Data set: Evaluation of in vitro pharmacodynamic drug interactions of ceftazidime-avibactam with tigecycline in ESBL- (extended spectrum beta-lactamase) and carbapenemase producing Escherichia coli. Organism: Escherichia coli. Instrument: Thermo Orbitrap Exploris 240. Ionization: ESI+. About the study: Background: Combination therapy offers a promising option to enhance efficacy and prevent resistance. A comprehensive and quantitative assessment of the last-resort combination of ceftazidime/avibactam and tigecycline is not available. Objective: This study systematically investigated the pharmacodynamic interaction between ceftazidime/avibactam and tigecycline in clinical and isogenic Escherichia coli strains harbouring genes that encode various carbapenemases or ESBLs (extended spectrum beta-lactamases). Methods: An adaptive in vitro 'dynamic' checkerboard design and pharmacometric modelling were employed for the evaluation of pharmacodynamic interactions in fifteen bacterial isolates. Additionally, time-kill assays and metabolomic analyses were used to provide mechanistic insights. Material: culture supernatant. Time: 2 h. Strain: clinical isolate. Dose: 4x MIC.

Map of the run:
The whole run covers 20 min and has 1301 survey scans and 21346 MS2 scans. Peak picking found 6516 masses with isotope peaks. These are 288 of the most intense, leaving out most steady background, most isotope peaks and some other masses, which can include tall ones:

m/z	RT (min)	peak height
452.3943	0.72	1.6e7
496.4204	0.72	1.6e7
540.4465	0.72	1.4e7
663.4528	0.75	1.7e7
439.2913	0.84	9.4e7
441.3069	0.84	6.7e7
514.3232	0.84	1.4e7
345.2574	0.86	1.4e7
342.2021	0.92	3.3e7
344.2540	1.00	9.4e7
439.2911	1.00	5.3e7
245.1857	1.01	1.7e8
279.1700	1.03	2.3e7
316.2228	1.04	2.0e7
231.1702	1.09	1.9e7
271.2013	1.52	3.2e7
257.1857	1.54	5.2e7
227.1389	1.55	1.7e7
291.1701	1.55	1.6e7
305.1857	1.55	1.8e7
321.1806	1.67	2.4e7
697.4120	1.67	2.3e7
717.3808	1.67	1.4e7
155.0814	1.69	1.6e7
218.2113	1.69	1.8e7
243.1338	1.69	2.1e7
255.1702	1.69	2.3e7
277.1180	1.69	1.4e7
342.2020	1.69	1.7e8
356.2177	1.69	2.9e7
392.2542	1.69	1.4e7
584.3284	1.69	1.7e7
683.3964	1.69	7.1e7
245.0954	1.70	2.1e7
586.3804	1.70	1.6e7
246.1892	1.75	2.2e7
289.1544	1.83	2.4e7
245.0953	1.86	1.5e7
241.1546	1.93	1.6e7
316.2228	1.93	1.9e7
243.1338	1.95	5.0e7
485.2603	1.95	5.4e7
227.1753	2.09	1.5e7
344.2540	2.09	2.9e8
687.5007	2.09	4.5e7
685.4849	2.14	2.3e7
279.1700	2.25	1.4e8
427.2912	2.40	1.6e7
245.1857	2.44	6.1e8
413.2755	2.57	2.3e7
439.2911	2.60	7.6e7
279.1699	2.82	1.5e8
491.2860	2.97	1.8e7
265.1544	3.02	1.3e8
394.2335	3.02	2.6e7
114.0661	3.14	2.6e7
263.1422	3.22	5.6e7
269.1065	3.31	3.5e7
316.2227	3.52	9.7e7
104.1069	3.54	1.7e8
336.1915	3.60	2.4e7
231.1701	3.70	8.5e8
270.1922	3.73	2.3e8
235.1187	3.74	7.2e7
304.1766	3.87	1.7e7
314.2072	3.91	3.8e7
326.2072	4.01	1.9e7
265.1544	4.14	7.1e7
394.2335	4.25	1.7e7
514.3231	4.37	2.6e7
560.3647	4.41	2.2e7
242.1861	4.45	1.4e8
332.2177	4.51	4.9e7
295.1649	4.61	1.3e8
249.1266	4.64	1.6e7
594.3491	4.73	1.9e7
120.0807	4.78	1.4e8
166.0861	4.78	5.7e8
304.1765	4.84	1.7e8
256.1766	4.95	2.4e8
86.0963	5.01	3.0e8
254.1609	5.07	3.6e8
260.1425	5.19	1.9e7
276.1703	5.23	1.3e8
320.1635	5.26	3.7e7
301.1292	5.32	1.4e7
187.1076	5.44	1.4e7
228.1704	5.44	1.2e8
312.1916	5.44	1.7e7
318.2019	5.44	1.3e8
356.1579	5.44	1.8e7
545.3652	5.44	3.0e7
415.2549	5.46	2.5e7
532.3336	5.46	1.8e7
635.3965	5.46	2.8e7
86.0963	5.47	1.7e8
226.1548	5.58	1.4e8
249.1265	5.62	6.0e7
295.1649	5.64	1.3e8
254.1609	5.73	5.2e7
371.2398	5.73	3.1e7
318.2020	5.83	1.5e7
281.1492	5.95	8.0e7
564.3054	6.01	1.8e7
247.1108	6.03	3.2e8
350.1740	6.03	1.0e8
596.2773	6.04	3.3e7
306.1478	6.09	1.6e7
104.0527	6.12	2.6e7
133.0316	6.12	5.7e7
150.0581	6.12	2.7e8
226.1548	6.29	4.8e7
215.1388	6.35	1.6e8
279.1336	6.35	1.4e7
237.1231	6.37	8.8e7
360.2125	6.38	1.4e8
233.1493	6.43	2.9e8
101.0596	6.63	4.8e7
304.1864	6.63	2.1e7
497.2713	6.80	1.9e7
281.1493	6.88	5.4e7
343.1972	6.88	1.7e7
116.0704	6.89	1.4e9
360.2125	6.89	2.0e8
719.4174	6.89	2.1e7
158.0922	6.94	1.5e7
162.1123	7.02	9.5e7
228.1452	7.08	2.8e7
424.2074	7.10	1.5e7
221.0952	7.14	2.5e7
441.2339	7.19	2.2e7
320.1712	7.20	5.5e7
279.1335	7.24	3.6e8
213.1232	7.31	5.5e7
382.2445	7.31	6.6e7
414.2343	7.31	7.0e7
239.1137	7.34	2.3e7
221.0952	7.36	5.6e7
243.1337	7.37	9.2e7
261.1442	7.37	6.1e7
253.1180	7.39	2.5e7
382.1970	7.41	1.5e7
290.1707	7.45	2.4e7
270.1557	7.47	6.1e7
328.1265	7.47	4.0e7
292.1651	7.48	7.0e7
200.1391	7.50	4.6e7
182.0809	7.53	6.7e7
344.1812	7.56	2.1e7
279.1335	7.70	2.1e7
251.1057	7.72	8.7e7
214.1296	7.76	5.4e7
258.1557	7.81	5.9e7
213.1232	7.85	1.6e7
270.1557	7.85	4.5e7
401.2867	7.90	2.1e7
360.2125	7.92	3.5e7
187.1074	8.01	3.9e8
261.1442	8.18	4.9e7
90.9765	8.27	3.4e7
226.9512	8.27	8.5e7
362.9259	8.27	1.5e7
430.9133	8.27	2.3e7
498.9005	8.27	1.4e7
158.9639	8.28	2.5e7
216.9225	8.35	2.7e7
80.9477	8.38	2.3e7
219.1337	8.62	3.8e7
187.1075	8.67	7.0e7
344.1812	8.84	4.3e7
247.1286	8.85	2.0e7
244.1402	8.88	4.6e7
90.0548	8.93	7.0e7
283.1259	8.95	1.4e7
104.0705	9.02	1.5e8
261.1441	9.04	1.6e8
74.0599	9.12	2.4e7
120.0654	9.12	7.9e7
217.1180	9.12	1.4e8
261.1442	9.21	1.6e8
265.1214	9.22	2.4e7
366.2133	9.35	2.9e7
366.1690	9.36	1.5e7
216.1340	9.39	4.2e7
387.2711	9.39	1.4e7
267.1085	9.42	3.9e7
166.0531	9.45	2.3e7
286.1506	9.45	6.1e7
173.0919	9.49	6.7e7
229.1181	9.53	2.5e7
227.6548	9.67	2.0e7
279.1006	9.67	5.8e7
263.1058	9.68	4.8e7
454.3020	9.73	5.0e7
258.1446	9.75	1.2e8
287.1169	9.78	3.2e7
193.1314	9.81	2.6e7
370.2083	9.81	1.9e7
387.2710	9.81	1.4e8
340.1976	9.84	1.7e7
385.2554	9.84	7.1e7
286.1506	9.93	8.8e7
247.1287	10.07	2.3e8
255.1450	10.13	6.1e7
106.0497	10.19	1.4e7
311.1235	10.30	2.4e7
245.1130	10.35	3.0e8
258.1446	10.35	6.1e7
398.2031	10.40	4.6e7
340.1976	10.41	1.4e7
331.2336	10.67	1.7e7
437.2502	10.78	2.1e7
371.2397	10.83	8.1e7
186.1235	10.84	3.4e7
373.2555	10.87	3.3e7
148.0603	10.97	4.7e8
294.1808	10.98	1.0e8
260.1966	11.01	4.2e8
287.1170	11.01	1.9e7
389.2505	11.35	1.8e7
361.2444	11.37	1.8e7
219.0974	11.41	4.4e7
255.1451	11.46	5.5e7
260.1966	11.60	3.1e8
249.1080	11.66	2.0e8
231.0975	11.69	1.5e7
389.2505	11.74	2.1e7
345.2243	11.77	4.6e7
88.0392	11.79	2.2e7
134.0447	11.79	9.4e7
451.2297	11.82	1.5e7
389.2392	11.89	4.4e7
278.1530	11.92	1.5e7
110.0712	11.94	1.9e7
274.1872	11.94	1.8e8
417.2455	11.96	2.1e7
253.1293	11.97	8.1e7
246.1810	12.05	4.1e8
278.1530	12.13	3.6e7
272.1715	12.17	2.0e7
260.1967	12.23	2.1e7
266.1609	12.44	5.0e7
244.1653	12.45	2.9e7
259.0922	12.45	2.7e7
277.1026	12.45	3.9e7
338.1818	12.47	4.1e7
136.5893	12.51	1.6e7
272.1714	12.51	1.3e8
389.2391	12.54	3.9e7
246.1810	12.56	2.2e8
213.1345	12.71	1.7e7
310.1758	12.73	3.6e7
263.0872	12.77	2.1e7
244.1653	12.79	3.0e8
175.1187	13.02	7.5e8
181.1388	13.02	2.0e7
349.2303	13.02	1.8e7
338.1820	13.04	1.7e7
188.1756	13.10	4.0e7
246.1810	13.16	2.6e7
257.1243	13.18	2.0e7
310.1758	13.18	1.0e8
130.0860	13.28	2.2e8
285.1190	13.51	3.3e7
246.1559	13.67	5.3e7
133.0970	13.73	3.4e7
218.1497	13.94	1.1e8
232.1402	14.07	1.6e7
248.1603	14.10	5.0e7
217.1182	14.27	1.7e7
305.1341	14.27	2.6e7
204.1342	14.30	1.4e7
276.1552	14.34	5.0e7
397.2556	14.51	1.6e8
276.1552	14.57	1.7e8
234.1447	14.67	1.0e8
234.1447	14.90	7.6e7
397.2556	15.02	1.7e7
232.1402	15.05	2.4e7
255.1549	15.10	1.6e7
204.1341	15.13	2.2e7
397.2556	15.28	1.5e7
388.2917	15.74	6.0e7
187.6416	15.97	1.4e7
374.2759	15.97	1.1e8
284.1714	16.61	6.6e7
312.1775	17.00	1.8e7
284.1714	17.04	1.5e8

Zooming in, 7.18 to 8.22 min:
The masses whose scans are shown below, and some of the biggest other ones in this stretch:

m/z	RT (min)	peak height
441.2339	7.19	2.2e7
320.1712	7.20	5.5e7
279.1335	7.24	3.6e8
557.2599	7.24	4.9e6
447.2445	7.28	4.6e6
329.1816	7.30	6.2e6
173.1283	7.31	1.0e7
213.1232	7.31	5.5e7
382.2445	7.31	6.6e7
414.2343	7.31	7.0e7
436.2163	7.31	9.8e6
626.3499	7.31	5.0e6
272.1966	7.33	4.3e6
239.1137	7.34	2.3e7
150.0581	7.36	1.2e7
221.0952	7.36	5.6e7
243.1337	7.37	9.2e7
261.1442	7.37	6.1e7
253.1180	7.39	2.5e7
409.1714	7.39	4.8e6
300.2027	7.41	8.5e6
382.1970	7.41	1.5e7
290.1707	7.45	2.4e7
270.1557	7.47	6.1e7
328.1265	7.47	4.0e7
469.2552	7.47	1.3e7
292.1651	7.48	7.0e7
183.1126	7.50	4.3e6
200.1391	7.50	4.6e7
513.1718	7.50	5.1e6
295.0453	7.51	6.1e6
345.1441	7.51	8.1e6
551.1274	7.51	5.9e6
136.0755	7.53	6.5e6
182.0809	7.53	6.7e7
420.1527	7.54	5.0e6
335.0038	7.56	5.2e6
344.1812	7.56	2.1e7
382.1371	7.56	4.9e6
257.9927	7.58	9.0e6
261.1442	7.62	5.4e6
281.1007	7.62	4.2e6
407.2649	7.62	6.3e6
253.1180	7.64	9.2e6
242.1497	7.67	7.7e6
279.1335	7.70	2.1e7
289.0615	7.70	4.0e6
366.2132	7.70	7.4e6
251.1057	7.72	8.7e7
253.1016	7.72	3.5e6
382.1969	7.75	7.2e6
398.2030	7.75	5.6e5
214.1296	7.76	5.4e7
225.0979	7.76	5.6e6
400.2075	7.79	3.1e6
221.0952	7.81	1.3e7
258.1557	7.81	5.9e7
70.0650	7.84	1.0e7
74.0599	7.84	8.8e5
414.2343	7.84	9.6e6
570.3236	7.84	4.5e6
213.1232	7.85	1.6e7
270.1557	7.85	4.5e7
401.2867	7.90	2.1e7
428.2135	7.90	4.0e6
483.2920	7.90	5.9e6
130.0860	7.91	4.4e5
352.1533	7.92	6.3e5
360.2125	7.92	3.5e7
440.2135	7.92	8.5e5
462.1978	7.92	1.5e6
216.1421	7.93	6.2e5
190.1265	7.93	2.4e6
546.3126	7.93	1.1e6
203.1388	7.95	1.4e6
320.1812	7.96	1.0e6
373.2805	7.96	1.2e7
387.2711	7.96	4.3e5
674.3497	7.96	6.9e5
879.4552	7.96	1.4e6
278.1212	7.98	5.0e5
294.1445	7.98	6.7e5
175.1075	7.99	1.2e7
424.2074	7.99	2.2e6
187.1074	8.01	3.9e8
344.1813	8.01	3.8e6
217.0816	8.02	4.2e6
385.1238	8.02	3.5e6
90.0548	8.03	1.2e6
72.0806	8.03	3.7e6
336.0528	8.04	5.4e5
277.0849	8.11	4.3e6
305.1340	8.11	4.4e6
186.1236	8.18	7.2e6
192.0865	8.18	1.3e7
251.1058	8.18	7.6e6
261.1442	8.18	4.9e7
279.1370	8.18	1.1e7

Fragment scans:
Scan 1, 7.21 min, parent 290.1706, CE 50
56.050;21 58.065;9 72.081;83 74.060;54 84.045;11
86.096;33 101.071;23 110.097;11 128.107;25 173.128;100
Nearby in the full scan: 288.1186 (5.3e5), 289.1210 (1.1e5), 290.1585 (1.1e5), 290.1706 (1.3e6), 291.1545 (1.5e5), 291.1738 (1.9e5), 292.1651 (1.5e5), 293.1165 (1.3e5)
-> [M+H]+ of C12H23N3O5; a weak lead is Thr-Val-Ala, CC(NC(=O)C(NC(=O)C(N)C(C)O)C(C)C)C(=O)O or something close to it.
Peaks: 56.050 = C3H6N+ | 58.065 = C3H8N+ | 72.081 = C4H10N+ | 74.060 = C3H8NO+ | 84.045 = C4H6NO+ | 86.096 = C5H12N+ | 101.071 = C4H9N2O+ | 110.097 = C7H12N+ | 128.107 = C7H14NO+ | 173.128 = C8H17N2O2+

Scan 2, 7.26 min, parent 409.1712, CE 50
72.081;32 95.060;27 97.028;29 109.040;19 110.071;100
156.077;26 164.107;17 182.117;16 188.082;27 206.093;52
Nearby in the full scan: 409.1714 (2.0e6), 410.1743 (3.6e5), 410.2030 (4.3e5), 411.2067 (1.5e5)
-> Precursor loses C8H13NO5 to 206.093. Candidate ion formulas, none certain: C18H25N4O7+ 0.56. If right, neutral C18H24N4O7, [M+H]+. If C18H25N4O7+: peaks explained: 206.093 C10H12N3O2+, 188.082 C10H10N3O+, 182.117 C10H16NO2+, 164.107 C10H14NO+, 156.077 C6H10N3O2+, 110.071 C5H8N3+, 109.040 C5H5N2O+, 97.028 C5H5O2+, 95.060 C5H7N2+, 72.081 C4H10N+. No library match.

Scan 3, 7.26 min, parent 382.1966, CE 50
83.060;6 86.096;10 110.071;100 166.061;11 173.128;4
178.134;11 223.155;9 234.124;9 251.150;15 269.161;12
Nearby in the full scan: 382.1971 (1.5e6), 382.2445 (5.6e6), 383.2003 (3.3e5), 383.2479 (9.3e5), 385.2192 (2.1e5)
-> [M+H]+ of C18H27N3O6; a weak lead is Thr-Val-Tyr, CC(C)C(NC(=O)C(N)C(C)O)C(=O)NC(Cc1ccc(O)cc1)C(=O)O or something close to it. The spectrum may be mixed.
Ranked candidates for C18H27N3O6 [M+H]+: Thr-Val-Tyr, CC(C)C(NC(=O)C(N)C(C)O)C(=O)NC(Cc1ccc(O)cc1)C(=O)O: 36% | other: 64%
Peaks: 83.060 = C4H7N2+ | 86.096 = C5H12N+ | 110.071 = C5H8N3+ | 166.061 = C7H8N3O2+ | 173.128 = C8H17N2O2+ | 178.134 = C10H16N3+ | 234.124 = C12H16N3O2+

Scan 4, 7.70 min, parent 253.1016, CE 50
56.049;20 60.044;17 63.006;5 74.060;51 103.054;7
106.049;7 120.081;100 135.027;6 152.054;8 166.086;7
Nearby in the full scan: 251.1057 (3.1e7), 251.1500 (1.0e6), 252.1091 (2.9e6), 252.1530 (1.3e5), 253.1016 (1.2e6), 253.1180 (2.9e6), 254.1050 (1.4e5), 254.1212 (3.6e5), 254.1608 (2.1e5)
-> Fragments with one fitting formula: 120.081 C8H10N+, 103.054 C8H7+, 74.060 C3H8NO+, 60.044 C2H6NO+, 56.049 C3H6N+. Commonly read as 120.081 (phenylalanine immonium), though other structures fit. Formula: undetermined. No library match. The spectrum may be mixed.

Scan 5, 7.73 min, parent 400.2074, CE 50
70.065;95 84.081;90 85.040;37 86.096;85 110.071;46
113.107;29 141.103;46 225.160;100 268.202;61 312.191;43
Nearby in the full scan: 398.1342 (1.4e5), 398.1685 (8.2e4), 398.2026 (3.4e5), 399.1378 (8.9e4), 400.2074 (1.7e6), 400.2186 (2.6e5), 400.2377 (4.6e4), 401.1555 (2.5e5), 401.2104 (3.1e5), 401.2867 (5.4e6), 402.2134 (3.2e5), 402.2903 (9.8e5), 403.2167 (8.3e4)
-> Best ion formula, uncertain: C18H30N3O7+. This ion alone may not settle the call.
Peaks: 70.065 = C4H8N+ | 84.081 = C5H10N+ | 85.040 = C3H5N2O+ | 86.096 = C5H12N+ | 110.071 = C5H8N3+ | 113.107 = C6H13N2+ | 141.103 = C7H13N2O+ | 225.160 = C12H21N2O2+ | 268.202 = C14H26N3O2+ | 312.191 = C15H26N3O4+

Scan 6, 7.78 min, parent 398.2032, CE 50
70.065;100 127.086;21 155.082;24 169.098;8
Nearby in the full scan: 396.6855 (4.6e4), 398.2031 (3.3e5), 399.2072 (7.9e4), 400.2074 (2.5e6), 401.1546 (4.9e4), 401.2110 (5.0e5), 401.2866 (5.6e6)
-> Best ion formula, uncertain: C17H28N5O6+.
Ranked candidates for C17H27N5O6 [M+H]+: NCC(=O)N1CCCC1C(=O)N1CCCC1C(=O)NC(CCC(N)=O)C(=O)O (in silico): 9% | COC(=O)C(CC(N)=O)NC(=O)CNC(=O)C1CCCN1C(=O)C1CCCN1 (in silico): 3% | other: 88%
Peaks: 70.065 = C4H8N+ | 127.086 = C6H11N2O+ | 155.082 = C7H11N2O2+ | 169.098 = C8H13N2O2+

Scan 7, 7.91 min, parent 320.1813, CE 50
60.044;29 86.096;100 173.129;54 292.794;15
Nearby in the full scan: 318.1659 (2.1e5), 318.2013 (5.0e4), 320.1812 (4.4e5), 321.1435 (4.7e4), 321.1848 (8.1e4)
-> Best ion formula, uncertain: C13H26N3O6+.
Ranked candidates for C13H25N3O6 [M+H]+: Ser-Ile-Thr, CCC(C)C(NC(=O)C(N)CO)C(=O)NC(C(=O)O)C(C)O: 9% | Ser-Leu-Thr, CC(C)CC(NC(=O)C(N)CO)C(=O)NC(C(=O)O)C(C)O: 6% | other: 85%
Peaks: 60.044 = C2H6NO+ | 86.096 = C5H12N+ | 173.129 = C8H17N2O2+

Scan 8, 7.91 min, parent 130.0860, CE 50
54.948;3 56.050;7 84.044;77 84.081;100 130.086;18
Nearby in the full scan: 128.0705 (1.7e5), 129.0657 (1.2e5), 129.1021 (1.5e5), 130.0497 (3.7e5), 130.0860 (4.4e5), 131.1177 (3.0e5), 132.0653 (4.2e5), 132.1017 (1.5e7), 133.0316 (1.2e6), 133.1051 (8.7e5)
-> [M+H]+ of C6H11NO2; best candidate, uncertain: Pipecolic acid, O=C(O)C1CCCCN1.
Ranked candidates for C6H11NO2 [M+H]+: Pipecolic acid, O=C(O)C1CCCCN1: 70% | other: 30%
Peaks: 56.050 = C3H6N+ | 84.044 = C4H6NO+ | 84.081 = C5H10N+ | 130.086 = precursor

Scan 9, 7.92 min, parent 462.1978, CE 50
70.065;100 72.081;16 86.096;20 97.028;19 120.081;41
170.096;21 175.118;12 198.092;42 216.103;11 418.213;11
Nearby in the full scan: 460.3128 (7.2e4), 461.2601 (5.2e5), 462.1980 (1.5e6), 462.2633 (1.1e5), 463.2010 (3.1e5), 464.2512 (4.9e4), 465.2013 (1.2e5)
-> Fragments with one fitting formula: 170.096 C12H12N+, 120.081 C8H10N+, 97.028 C5H5O2+, 86.096 C5H12N+, 72.081 C4H10N+, 70.065 C4H8N+. Commonly read as 120.081 (phenylalanine immonium), 86.096 (leucine or isoleucine immonium), 70.065 (proline immonium), though other structures fit. Formula: undetermined. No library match.

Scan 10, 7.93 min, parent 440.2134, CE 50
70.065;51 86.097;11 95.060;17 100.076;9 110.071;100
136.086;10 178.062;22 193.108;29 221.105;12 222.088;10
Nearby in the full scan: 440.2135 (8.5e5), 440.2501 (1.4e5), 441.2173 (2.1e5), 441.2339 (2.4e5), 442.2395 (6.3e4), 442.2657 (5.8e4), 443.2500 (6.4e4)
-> Best ion formula, uncertain: C19H30N5O7+.
Peaks: 70.065 = C4H8N+ | 86.097 = C5H12N+ | 95.060 = C5H7N2+ | 100.076 = C5H10NO+ | 110.071 = C5H8N3+ | 136.086 = C7H10N3+ | 178.062 = C8H8N3O2+ | 221.105 = C12H15NO3+• | 222.088 = C10H12N3O3+

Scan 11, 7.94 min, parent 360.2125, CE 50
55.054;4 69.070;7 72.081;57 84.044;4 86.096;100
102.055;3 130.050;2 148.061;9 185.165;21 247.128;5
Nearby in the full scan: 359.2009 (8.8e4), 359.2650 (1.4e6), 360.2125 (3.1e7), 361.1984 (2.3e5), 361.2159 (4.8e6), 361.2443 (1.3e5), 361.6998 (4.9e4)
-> [M+H]+ of C16H29N3O6; a weak lead is Ile-Val-Glu, CCC(C)C(N)C(=O)NC(C(=O)NC(CCC(=O)O)C(=O)O)C(C)C or something close to it.
Ranked candidates for C16H29N3O6 [M+H]+: Ile-Val-Glu, CCC(C)C(N)C(=O)NC(C(=O)NC(CCC(=O)O)C(=O)O)C(C)C: 30% | Leu-Val-Glu, CC(C)CC(N)C(=O)NC(C(=O)NC(CCC(=O)O)C(=O)O)C(C)C: 6% | Val-Ile-Glu, CCC(C)C(NC(=O)C(N)C(C)C)C(=O)NC(CCC(=O)O)C(=O)O: 4% | other: 60%
Peaks: 55.054 = C4H7+ | 69.070 = C5H9+ | 72.081 = C4H10N+ | 84.044 = C4H6NO+ | 86.096 = C5H12N+ | 148.061 = C5H10NO4+ | 185.165 = C10H21N2O+ | 247.128 = C10H19N2O5+

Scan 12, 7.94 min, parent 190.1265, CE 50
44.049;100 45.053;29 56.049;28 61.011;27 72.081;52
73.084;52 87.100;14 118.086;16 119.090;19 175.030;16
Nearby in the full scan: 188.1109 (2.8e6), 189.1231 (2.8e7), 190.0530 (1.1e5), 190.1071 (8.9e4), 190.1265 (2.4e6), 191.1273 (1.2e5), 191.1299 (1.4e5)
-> The ion is C8H17N2O3+. What was isolated is the M+1 isotope of that ion.

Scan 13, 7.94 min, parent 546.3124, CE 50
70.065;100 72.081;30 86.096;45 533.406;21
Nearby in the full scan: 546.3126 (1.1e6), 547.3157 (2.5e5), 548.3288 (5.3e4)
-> Best ion formula, uncertain: C24H44N5O9+. The call may need more than this one scan.
Peaks: 70.065 = C4H8N+ | 72.081 = C4H10N+ | 86.096 = C5H12N+

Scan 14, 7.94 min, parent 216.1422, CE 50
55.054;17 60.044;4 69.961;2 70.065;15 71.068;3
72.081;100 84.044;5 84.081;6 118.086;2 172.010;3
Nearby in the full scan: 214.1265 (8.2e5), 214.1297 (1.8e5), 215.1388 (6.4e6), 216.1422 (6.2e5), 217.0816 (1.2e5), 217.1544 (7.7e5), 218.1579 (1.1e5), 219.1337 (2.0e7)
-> Best ion formula, uncertain: C11H22NOS+.
Peaks: 55.054 = C4H7+ | 60.044 = C2H6NO+ | 70.065 = C4H8N+ | 72.081 = C4H10N+ | 84.044 = C4H6NO+ | 84.081 = C5H10N+

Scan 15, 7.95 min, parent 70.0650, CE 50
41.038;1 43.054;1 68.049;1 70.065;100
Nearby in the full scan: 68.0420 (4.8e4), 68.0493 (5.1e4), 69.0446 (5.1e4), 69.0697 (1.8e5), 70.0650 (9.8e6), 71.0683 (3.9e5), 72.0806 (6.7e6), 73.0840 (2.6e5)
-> The ion is C4H8N+. May be an in-source fragment.
Peaks: 41.038 = C3H5+ | 43.054 = C3H7+ | 70.065 = precursor

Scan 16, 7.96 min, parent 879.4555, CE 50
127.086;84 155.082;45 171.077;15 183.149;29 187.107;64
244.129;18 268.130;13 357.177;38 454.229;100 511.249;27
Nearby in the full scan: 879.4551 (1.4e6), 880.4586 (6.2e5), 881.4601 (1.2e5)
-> Best ion formula, uncertain: C39H63N10O13+.
Peaks: 127.086 = C6H11N2O+ | 155.082 = C7H11N2O2+ | 171.077 = C7H11N2O3+ | 183.149 = C10H19N2O+ | 187.107 = C8H15N2O3+ | 244.129 = C10H18N3O4+ | 357.177 = C15H25N4O6+ | 511.249 = C21H39N2O12+

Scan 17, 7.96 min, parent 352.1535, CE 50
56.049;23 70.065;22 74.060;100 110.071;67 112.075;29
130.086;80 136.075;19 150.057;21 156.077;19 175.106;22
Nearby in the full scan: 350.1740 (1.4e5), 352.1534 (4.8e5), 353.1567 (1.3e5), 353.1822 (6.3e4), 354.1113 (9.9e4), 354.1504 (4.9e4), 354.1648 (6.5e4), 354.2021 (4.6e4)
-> [M+H]+ of C13H25N3O6S; a weak lead is Thr-Thr-Met, CSCCC(NC(=O)C(NC(=O)C(N)C(C)O)C(C)O)C(=O)O or something close to it.
Ranked candidates for C13H25N3O6S [M+H]+: Thr-Thr-Met, CSCCC(NC(=O)C(NC(=O)C(N)C(C)O)C(C)O)C(=O)O: 46% | other: 54%
Peaks: 56.049 = C3H6N+ | 70.065 = C4H8N+ | 74.060 = C3H8NO+ | 110.071 = C5H8N3+ | 112.075 = C6H10NO+ | 130.086 = C6H12NO2+ | 136.075 = C8H10NO+ | 150.057 = C5H12NO2S+ | 156.077 = C6H10N3O2+

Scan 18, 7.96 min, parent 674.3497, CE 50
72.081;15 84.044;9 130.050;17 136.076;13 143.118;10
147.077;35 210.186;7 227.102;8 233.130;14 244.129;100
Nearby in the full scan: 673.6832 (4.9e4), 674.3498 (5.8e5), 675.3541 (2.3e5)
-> [M+H]+ of C32H47N7O9; a weak lead is CC(N)C(=O)NC(C(=O)N1CCCC1C(=O)NC(Cc1ccc(O)cc1)C(=O)N1CCCC1C(=O)NC(CCC(N)=O)C(=O)O)C(C)C or something close to it.
Ranked candidates for C32H47N7O9 [M+H]+: CC(N)C(=O)NC(C(=O)N1CCCC1C(=O)NC(Cc1ccc(O)cc1)C(=O)N1CCCC1C(=O)NC(CCC(N)=O)C(=O)O)C(C)C: 30% | other: 70%
Peaks: 72.081 = C4H10N+ | 84.044 = C4H6NO+ | 130.050 = C5H8NO3+ | 136.076 = C8H10NO+ | 143.118 = C7H15N2O+ | 147.077 = C5H11N2O3+ | 227.102 = C10H15N2O4+ | 244.129 = C10H18N3O4+

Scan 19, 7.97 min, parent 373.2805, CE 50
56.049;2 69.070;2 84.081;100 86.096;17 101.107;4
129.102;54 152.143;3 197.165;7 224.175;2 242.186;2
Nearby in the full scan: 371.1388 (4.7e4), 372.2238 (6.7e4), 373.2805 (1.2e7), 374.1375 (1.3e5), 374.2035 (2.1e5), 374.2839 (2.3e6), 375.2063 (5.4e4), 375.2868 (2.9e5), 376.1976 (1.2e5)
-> [M+H]+ of C18H36N4O4; a weak lead is Leu-Lys-Leu, CC(C)CC(N)C(=O)NC(CCCCN)C(=O)NC(CC(C)C)C(=O)O or something close to it. Class: Polypeptides.
Peaks: 84.081 = C5H10N+ | 86.096 = C5H12N+ | 129.102 = C6H13N2O+ | 197.165 = C11H21N2O+

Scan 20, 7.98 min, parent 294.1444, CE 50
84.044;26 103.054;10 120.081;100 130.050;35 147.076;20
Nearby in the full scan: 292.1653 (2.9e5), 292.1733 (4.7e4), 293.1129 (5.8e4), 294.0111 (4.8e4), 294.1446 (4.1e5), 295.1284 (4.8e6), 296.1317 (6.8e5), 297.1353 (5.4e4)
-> Likely formula C14H19N3O4 ([M+H]+, ion C14H20N3O4+).
Ranked candidates for C14H19N3O4 [M+H]+: Phe-Gln, NC(=O)CCC(NC(=O)C(N)Cc1ccccc1)C(=O)O: 35% | other: 65%
Peaks: 84.044 = C4H6NO+ | 103.054 = C8H7+ | 120.081 = C8H10N+ | 130.050 = C5H8NO3+ | 147.076 = C5H11N2O3+

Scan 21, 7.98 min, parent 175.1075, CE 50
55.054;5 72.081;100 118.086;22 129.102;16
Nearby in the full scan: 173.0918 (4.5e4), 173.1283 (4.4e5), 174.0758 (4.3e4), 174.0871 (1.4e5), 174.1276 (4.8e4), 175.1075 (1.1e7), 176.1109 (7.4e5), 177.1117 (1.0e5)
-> Likely Gly-Val, CC(C)C(NC(=O)CN)C(=O)O or a close isomer (C7H14N2O3, [M+H]+).
Peaks: 55.054 = C4H7+ | 72.081 = C4H10N+ | 118.086 = C5H12NO2+ | 129.102 = C6H13N2O+

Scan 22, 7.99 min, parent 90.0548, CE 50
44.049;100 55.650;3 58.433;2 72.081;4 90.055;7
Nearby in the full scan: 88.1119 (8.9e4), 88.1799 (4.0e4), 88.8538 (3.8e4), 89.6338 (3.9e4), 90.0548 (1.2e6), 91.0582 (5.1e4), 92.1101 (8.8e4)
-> [M+H]+ of C3H7NO2; best candidate, uncertain: Alanine, CC(N)C(=O)O.
Ranked candidates for C3H7NO2 [M+H]+: Alanine, CC(N)C(=O)O: 51% | Sarcosine, CNCC(=O)O: 13% | other: 36%
Peaks: 44.049 = C2H6N+ | 90.055 = precursor

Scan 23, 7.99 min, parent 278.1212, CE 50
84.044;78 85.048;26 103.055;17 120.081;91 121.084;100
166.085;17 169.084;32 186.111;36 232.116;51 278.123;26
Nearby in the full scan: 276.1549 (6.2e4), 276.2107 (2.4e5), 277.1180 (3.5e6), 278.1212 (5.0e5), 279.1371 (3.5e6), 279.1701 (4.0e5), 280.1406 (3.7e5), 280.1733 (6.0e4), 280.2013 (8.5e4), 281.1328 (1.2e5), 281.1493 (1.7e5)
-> The ion is C14H17N2O4+. What was isolated is the M+1 isotope of that ion.

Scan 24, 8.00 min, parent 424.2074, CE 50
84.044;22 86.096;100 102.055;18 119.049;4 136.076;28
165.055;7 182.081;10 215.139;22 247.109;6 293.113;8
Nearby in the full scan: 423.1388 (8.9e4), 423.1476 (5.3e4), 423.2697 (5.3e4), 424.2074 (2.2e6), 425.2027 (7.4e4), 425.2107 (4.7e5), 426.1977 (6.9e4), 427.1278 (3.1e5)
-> [M+H]+ of C20H29N3O7; a weak lead is Ile-Glu-Tyr, CCC(C)C(N)C(=O)NC(CCC(=O)O)C(=O)NC(Cc1ccc(O)cc1)C(=O)O or something close to it.
Ranked candidates for C20H29N3O7 [M+H]+: Ile-Glu-Tyr, CCC(C)C(N)C(=O)NC(CCC(=O)O)C(=O)NC(Cc1ccc(O)cc1)C(=O)O: 33% | Leu-Glu-Tyr, CC(C)CC(N)C(=O)NC(CCC(=O)O)C(=O)NC(Cc1ccc(O)cc1)C(=O)O: 5% | other: 62%
Peaks: 84.044 = C4H6NO+ | 86.096 = C5H12N+ | 102.055 = C4H8NO2+ | 136.076 = C8H10NO+ | 165.055 = C9H9O3+ | 182.081 = C9H12NO3+ | 215.139 = C10H19N2O3+ | 293.113 = C14H17N2O5+

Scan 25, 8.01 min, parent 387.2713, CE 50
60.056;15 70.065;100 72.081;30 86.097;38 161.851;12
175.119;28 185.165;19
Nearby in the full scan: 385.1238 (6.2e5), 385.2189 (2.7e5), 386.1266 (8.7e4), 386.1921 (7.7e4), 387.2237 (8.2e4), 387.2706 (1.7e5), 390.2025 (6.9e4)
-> Likely formula C17H34N6O4 ([M+H]+, ion C17H35N6O4+).
Peaks: 70.065 = C4H8N+ | 72.081 = C4H10N+ | 86.097 = C5H12N+ | 175.119 = C6H15N4O2+ | 185.165 = C10H21N2O+

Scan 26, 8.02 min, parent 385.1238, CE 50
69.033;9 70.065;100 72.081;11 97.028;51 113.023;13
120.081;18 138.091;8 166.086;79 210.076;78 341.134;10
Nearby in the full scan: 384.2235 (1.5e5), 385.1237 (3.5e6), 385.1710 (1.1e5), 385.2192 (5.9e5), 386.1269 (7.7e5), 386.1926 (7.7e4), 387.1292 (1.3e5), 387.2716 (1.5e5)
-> Candidate ion formulas, none certain: C16H21N2O9+ 0.87. If right, neutral C16H20N2O9, [M+H]+. If C16H21N2O9+: peaks explained: 341.134 C15H21N2O7+, 210.076 C10H12NO4+, 166.086 C9H12NO2+, 138.091 C8H12NO+, 120.081 C8H10N+, 113.023 C5H5O3+, 97.028 C5H5O2+, 72.081 C4H10N+, 70.065 C4H8N+, 69.033 C4H5O+. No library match.

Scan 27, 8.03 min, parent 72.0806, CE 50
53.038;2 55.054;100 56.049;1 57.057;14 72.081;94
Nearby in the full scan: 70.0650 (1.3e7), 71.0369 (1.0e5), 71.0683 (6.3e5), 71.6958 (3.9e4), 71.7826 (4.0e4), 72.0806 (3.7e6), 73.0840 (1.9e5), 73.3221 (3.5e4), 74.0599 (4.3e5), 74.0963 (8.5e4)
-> The ion is C4H10N+. May be an in-source fragment.
Peaks: 55.054 = C4H7+ | 72.081 = precursor

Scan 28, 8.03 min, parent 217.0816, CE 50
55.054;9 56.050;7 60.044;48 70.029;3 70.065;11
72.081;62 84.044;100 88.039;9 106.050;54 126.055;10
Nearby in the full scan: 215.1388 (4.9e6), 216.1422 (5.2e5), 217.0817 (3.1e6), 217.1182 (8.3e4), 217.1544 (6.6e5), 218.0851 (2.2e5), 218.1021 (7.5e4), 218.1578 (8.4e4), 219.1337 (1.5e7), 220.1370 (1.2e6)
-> [M+H]+ of C8H12N2O5; a weak lead is O=C1CCC(C(=O)NC(CO)C(=O)O)N1 or something close to it.
Ranked candidates: O=C1CCC(C(=O)NC(CO)C(=O)O)N1 as [M+H]+: 35% | H-glu-ser-oh, NC(CCC(=O)O)C(=O)NC(CO)C(=O)O as [M+H-H2O]+: 9% | other: 56%
Peaks: 55.054 = C4H7+ | 56.050 = C3H6N+ | 60.044 = C2H6NO+ | 70.065 = C4H8N+ | 72.081 = C4H10N+ | 84.044 = C4H6NO+ | 88.039 = C3H6NO2+ | 106.050 = C3H8NO3+ | 126.055 = C6H8NO2+

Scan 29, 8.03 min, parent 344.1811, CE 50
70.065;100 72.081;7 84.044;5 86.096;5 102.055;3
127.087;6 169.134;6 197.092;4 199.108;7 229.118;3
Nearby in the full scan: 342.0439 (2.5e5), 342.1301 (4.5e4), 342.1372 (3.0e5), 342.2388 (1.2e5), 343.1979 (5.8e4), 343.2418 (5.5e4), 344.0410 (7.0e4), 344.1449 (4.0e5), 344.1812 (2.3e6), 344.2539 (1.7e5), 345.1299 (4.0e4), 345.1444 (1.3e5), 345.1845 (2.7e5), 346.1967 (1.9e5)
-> [M+H]+ of C15H25N3O6; a weak lead is Pro-Glu-Val, CC(C)C(NC(=O)C(CCC(=O)O)NC(=O)C1CCCN1)C(=O)O or something close to it.
Peaks: 70.065 = C4H8N+ | 72.081 = C4H10N+ | 84.044 = C4H6NO+ | 86.096 = C5H12N+ | 127.087 = C6H11N2O+ | 169.134 = C9H17N2O+ | 199.108 = C9H15N2O3+

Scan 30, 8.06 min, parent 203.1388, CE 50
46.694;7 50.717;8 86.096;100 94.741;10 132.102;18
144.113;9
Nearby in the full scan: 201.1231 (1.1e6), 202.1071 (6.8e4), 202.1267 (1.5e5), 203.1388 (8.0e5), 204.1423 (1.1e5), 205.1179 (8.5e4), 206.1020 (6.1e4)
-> Likely formula C9H18N2O3 ([M+H]+, ion C9H19N2O3+).
Ranked candidates for C9H18N2O3 [M+H]+: Ala-Leu, CC(C)CC(NC(=O)C(C)N)C(=O)O: 37% | Leu-ala, CC(C)CC(N)C(=O)NC(C)C(=O)O: 7% | Ala-Ile, CCC(C)C(NC(=O)C(C)N)C(=O)O: 5% | H-Beta-Ala-Leu-OH, CC(C)CC(NC(=O)CCN)C(=O)O: 4% | other: 47%
Peaks: 86.096 = C5H12N+ | 132.102 = C6H14NO2+

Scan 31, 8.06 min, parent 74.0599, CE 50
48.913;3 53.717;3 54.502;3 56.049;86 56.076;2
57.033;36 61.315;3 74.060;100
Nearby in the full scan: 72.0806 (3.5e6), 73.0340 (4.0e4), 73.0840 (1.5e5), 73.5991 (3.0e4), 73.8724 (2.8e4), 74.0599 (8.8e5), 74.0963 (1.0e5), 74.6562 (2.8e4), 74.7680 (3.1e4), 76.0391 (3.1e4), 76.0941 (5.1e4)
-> The ion is C3H8NO+. May be an in-source fragment.
Peaks: 56.049 = C3H6N+ | 57.033 = C3H5O+ | 74.060 = precursor

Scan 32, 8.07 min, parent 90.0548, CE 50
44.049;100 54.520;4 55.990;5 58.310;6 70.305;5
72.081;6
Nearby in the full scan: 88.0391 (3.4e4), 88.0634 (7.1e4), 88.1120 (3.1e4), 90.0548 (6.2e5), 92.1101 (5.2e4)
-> Likely formula C3H7NO2 ([M+H]+, ion C3H8NO2+).
Ranked candidates for C3H7NO2 [M+H]+: Alanine, CC(N)C(=O)O: 34% | beta-Alanine, NCCC(=O)O: 4% | Sarcosine, CNCC(=O)O: 4% | other: 58%
Peaks: 44.049 = C2H6N+

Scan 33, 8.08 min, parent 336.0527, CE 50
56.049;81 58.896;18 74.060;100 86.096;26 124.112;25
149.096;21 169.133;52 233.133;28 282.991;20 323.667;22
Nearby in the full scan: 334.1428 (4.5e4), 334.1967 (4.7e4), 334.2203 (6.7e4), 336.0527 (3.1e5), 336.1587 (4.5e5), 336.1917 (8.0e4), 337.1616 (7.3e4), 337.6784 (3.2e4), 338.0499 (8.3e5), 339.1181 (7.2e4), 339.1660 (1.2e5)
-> Fragments with one fitting formula: 124.112 C8H14N+, 86.096 C5H12N+, 74.060 C3H8NO+, 56.049 C3H6N+. Commonly read as 86.096 (leucine or isoleucine immonium), though other structures fit. Formula: undetermined. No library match. The spectrum may be mixed.

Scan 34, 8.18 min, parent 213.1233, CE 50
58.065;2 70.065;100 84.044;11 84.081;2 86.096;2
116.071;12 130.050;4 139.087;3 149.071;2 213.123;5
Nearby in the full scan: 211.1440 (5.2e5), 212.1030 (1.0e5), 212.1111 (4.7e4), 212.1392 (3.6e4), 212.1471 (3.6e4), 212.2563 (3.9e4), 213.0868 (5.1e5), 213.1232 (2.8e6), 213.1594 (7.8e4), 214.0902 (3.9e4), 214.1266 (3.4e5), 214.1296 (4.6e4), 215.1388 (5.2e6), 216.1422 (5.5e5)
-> [M+H]+ of C10H16N2O3; a weak lead is Pro-Pro, O=C(O)C1CCCN1C(=O)C1CCCN1 or something close to it.
Peaks: 70.065 = C4H8N+ | 84.044 = C4H6NO+ | 116.071 = C5H10NO2+ | 213.123 = precursor

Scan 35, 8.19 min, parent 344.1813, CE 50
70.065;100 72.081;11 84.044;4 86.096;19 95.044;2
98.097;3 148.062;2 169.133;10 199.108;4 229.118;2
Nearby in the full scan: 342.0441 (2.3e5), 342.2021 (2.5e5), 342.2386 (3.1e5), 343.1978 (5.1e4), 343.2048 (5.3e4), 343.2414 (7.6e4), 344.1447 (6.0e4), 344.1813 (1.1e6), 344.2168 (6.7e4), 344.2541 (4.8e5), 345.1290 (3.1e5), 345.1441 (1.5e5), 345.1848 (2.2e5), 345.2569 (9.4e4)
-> Likely Pro-Val-Glu, CC(C)C(NC(=O)C1CCCN1)C(=O)NC(CCC(=O)O)C(=O)O or a close isomer (C15H25N3O6, [M+H]+).
Peaks: 70.065 = C4H8N+ | 72.081 = C4H10N+ | 86.096 = C5H12N+ | 169.133 = C9H17N2O+ | 199.108 = C9H15N2O3+

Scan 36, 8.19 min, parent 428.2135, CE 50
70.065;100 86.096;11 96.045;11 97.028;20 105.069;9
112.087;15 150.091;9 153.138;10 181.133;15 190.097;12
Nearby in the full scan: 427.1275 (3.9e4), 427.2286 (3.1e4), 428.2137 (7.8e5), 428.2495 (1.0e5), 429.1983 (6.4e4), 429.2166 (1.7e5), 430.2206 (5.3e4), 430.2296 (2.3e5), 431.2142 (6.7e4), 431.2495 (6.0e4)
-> Candidate ion formulas, none certain: C18H30N5O7+ 0.52. If right, neutral C18H29N5O7, [M+H]+. If C18H30N5O7+: fragments: 190.097 C10H12N3O+, 181.133 C10H17N2O+, 153.138 C9H17N2+, 150.091 C9H12NO+, 112.087 C5H10N3+, 105.069 C8H9+, 97.028 C5H5O2+, 96.045 C5H6NO+, 86.096 C5H12N+, 70.065 C4H8N+. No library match.

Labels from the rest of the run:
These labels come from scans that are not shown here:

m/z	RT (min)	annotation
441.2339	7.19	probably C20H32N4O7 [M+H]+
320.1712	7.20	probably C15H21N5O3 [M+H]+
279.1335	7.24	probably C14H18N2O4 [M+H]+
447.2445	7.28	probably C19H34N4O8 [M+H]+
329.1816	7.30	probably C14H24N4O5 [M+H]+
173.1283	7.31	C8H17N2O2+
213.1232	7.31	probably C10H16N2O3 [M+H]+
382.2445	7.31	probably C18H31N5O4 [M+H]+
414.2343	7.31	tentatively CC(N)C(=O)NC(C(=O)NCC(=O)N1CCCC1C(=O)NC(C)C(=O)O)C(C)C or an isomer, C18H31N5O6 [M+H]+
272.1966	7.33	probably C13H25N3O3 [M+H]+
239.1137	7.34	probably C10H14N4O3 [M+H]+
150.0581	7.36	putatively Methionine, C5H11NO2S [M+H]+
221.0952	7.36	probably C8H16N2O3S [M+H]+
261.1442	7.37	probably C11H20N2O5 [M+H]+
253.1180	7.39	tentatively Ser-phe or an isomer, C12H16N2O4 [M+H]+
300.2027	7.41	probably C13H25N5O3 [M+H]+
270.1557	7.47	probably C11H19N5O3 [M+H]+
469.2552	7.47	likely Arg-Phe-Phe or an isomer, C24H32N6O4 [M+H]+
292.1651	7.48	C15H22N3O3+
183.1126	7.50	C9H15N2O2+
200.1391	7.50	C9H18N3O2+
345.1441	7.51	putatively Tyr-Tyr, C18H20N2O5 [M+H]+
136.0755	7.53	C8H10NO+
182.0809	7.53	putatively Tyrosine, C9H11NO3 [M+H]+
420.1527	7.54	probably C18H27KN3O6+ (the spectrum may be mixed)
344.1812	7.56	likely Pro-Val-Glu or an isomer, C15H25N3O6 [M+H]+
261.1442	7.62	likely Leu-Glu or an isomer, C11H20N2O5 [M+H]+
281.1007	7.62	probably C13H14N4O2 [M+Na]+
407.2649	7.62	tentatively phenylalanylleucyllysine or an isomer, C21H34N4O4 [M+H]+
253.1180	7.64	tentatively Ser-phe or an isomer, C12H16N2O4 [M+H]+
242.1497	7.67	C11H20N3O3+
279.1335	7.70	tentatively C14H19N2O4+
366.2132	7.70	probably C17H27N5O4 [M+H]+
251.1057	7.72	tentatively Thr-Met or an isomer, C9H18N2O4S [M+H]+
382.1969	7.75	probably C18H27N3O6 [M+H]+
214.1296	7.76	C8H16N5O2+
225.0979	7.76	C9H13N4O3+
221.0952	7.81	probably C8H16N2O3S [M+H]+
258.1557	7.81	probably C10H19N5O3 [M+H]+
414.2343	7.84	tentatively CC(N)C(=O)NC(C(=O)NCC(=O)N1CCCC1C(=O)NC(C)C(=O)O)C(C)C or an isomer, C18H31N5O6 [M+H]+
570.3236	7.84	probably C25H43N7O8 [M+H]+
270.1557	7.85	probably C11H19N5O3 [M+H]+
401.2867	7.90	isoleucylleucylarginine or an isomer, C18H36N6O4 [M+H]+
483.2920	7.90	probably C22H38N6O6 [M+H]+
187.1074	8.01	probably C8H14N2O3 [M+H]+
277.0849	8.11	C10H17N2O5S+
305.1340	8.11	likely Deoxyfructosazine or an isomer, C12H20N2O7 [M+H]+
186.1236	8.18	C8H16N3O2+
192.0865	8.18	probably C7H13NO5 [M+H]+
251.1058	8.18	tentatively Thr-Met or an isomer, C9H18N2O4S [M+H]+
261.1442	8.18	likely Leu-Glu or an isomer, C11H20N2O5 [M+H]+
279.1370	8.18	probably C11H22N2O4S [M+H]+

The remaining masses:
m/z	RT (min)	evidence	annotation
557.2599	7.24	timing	probably [2M+H]+ of the molecule that gives 279.1335 (C14H18N2O4)
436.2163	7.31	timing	probably [M+Na]+ of the molecule that gives 414.2343 (C18H31N5O6)
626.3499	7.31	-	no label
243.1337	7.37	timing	probably [M+H-H2O]+ of the molecule that gives 261.1442 (C11H20N2O5)
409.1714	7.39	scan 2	no label
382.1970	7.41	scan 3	tentatively Thr-Val-Tyr or an isomer, C18H27N3O6 [M+H]+ (the spectrum may be mixed)
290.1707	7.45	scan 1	tentatively Thr-Val-Ala or an isomer, C12H23N3O5 [M+H]+
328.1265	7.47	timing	probably [M+K]+ of the molecule that gives 290.1707 (tentatively Thr-Val-Ala or an isomer)
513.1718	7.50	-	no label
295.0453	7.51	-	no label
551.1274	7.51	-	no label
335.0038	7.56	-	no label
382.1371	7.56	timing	probably [M+K]+ of the molecule that gives 344.1812 (likely Pro-Val-Glu or an isomer)
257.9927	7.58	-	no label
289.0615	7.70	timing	probably [M+K]+ of the molecule that gives 251.1057 (tentatively Thr-Met or an isomer)
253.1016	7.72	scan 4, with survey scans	probably an isotope peak of 251.1057
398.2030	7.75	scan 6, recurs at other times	tentatively C17H28N5O6+ (perhaps background, or a peak's tail)
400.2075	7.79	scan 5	tentatively C18H30N3O7+
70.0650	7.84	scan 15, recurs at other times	C4H8N+ (perhaps background, or a peak's tail)
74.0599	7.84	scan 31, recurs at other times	C3H8NO+ (perhaps background, or a peak's tail)
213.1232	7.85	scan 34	tentatively Pro-Pro or an isomer, C10H16N2O3 [M+H]+
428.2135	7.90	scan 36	no label
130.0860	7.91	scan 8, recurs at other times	tentatively Pipecolic acid, C6H11NO2 [M+H]+ (perhaps background, or a peak's tail)
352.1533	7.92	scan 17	tentatively Thr-Thr-Met or an isomer, C13H25N3O6S [M+H]+
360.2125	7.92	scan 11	tentatively Ile-Val-Glu or an isomer, C16H29N3O6 [M+H]+
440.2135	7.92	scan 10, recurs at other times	tentatively C19H30N5O7+ (perhaps background, or a peak's tail)
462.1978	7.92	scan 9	no label
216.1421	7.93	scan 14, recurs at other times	tentatively C11H22NOS+ (perhaps background, or a peak's tail)
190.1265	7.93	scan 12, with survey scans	probably an isotope peak of 189.1231
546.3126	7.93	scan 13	tentatively C24H44N5O9+
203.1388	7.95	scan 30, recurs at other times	probably C9H18N2O3 [M+H]+ (perhaps background, or a peak's tail)
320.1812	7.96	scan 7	tentatively C13H26N3O6+
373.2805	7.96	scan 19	tentatively Leu-Lys-Leu or an isomer, C18H36N4O4 [M+H]+
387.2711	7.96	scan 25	probably C17H34N6O4 [M+H]+
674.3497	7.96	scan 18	tentatively CC(N)C(=O)NC(C(=O)N1CCCC1C(=O)NC(Cc1ccc(O)cc1)C(=O)N1CCCC1C(=O)NC(CCC(N)=O)C(=O)O)C(C)C or an isomer, C32H47N7O9 [M+H]+
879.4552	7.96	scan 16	tentatively C39H63N10O13+
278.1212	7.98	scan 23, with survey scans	probably an isotope peak of 277.1179
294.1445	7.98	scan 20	probably C14H19N3O4 [M+H]+
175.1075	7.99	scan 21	likely Gly-Val or an isomer, C7H14N2O3 [M+H]+
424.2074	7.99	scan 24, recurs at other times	tentatively Ile-Glu-Tyr or an isomer, C20H29N3O7 [M+H]+ (perhaps background, or a peak's tail)
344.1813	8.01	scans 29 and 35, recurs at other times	likely Pro-Val-Glu or an isomer, C15H25N3O6 [M+H]+ (perhaps background, or a peak's tail)
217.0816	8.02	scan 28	tentatively O=C1CCC(C(=O)NC(CO)C(=O)O)N1 or an isomer, C8H12N2O5 [M+H]+
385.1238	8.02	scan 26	no label
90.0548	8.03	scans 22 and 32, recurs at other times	tentatively Alanine, C3H7NO2 [M+H]+ (perhaps background, or a peak's tail)
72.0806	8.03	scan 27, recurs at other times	C4H10N+ (perhaps background, or a peak's tail)
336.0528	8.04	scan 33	no label

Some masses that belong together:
- At 7.24 min, 2 masses probably come from one molecule, C14H18N2O4: 279.1335 [M+H]+ and 557.2599 [2M+H]+.
- At 7.31 min, 2 masses probably come from one molecule, tentatively CC(N)C(=O)NC(C(=O)NCC(=O)N1CCCC1C(=O)NC(C)C(=O)O)C(C)C or an isomer (C18H31N5O6): 414.2343 [M+H]+ and 436.2163 [M+Na]+.
- At 7.37 min, 2 masses probably come from one molecule, C11H20N2O5: 261.1442 [M+H]+ and 243.1337 [M+H-H2O]+.
- At 7.45 min, 2 masses probably come from one molecule, tentatively Thr-Val-Ala or an isomer (C12H23N3O5): 290.1707 [M+H]+ and 328.1265 [M+K]+.
- At 7.56 min, 2 masses probably come from one molecule, likely Pro-Val-Glu or an isomer (C15H25N3O6): 344.1812 [M+H]+ and 382.1371 [M+K]+.
- At 7.72 min, 2 masses probably come from one molecule, tentatively Thr-Met or an isomer (C9H18N2O4S): 251.1057 [M+H]+ and 289.0615 [M+K]+.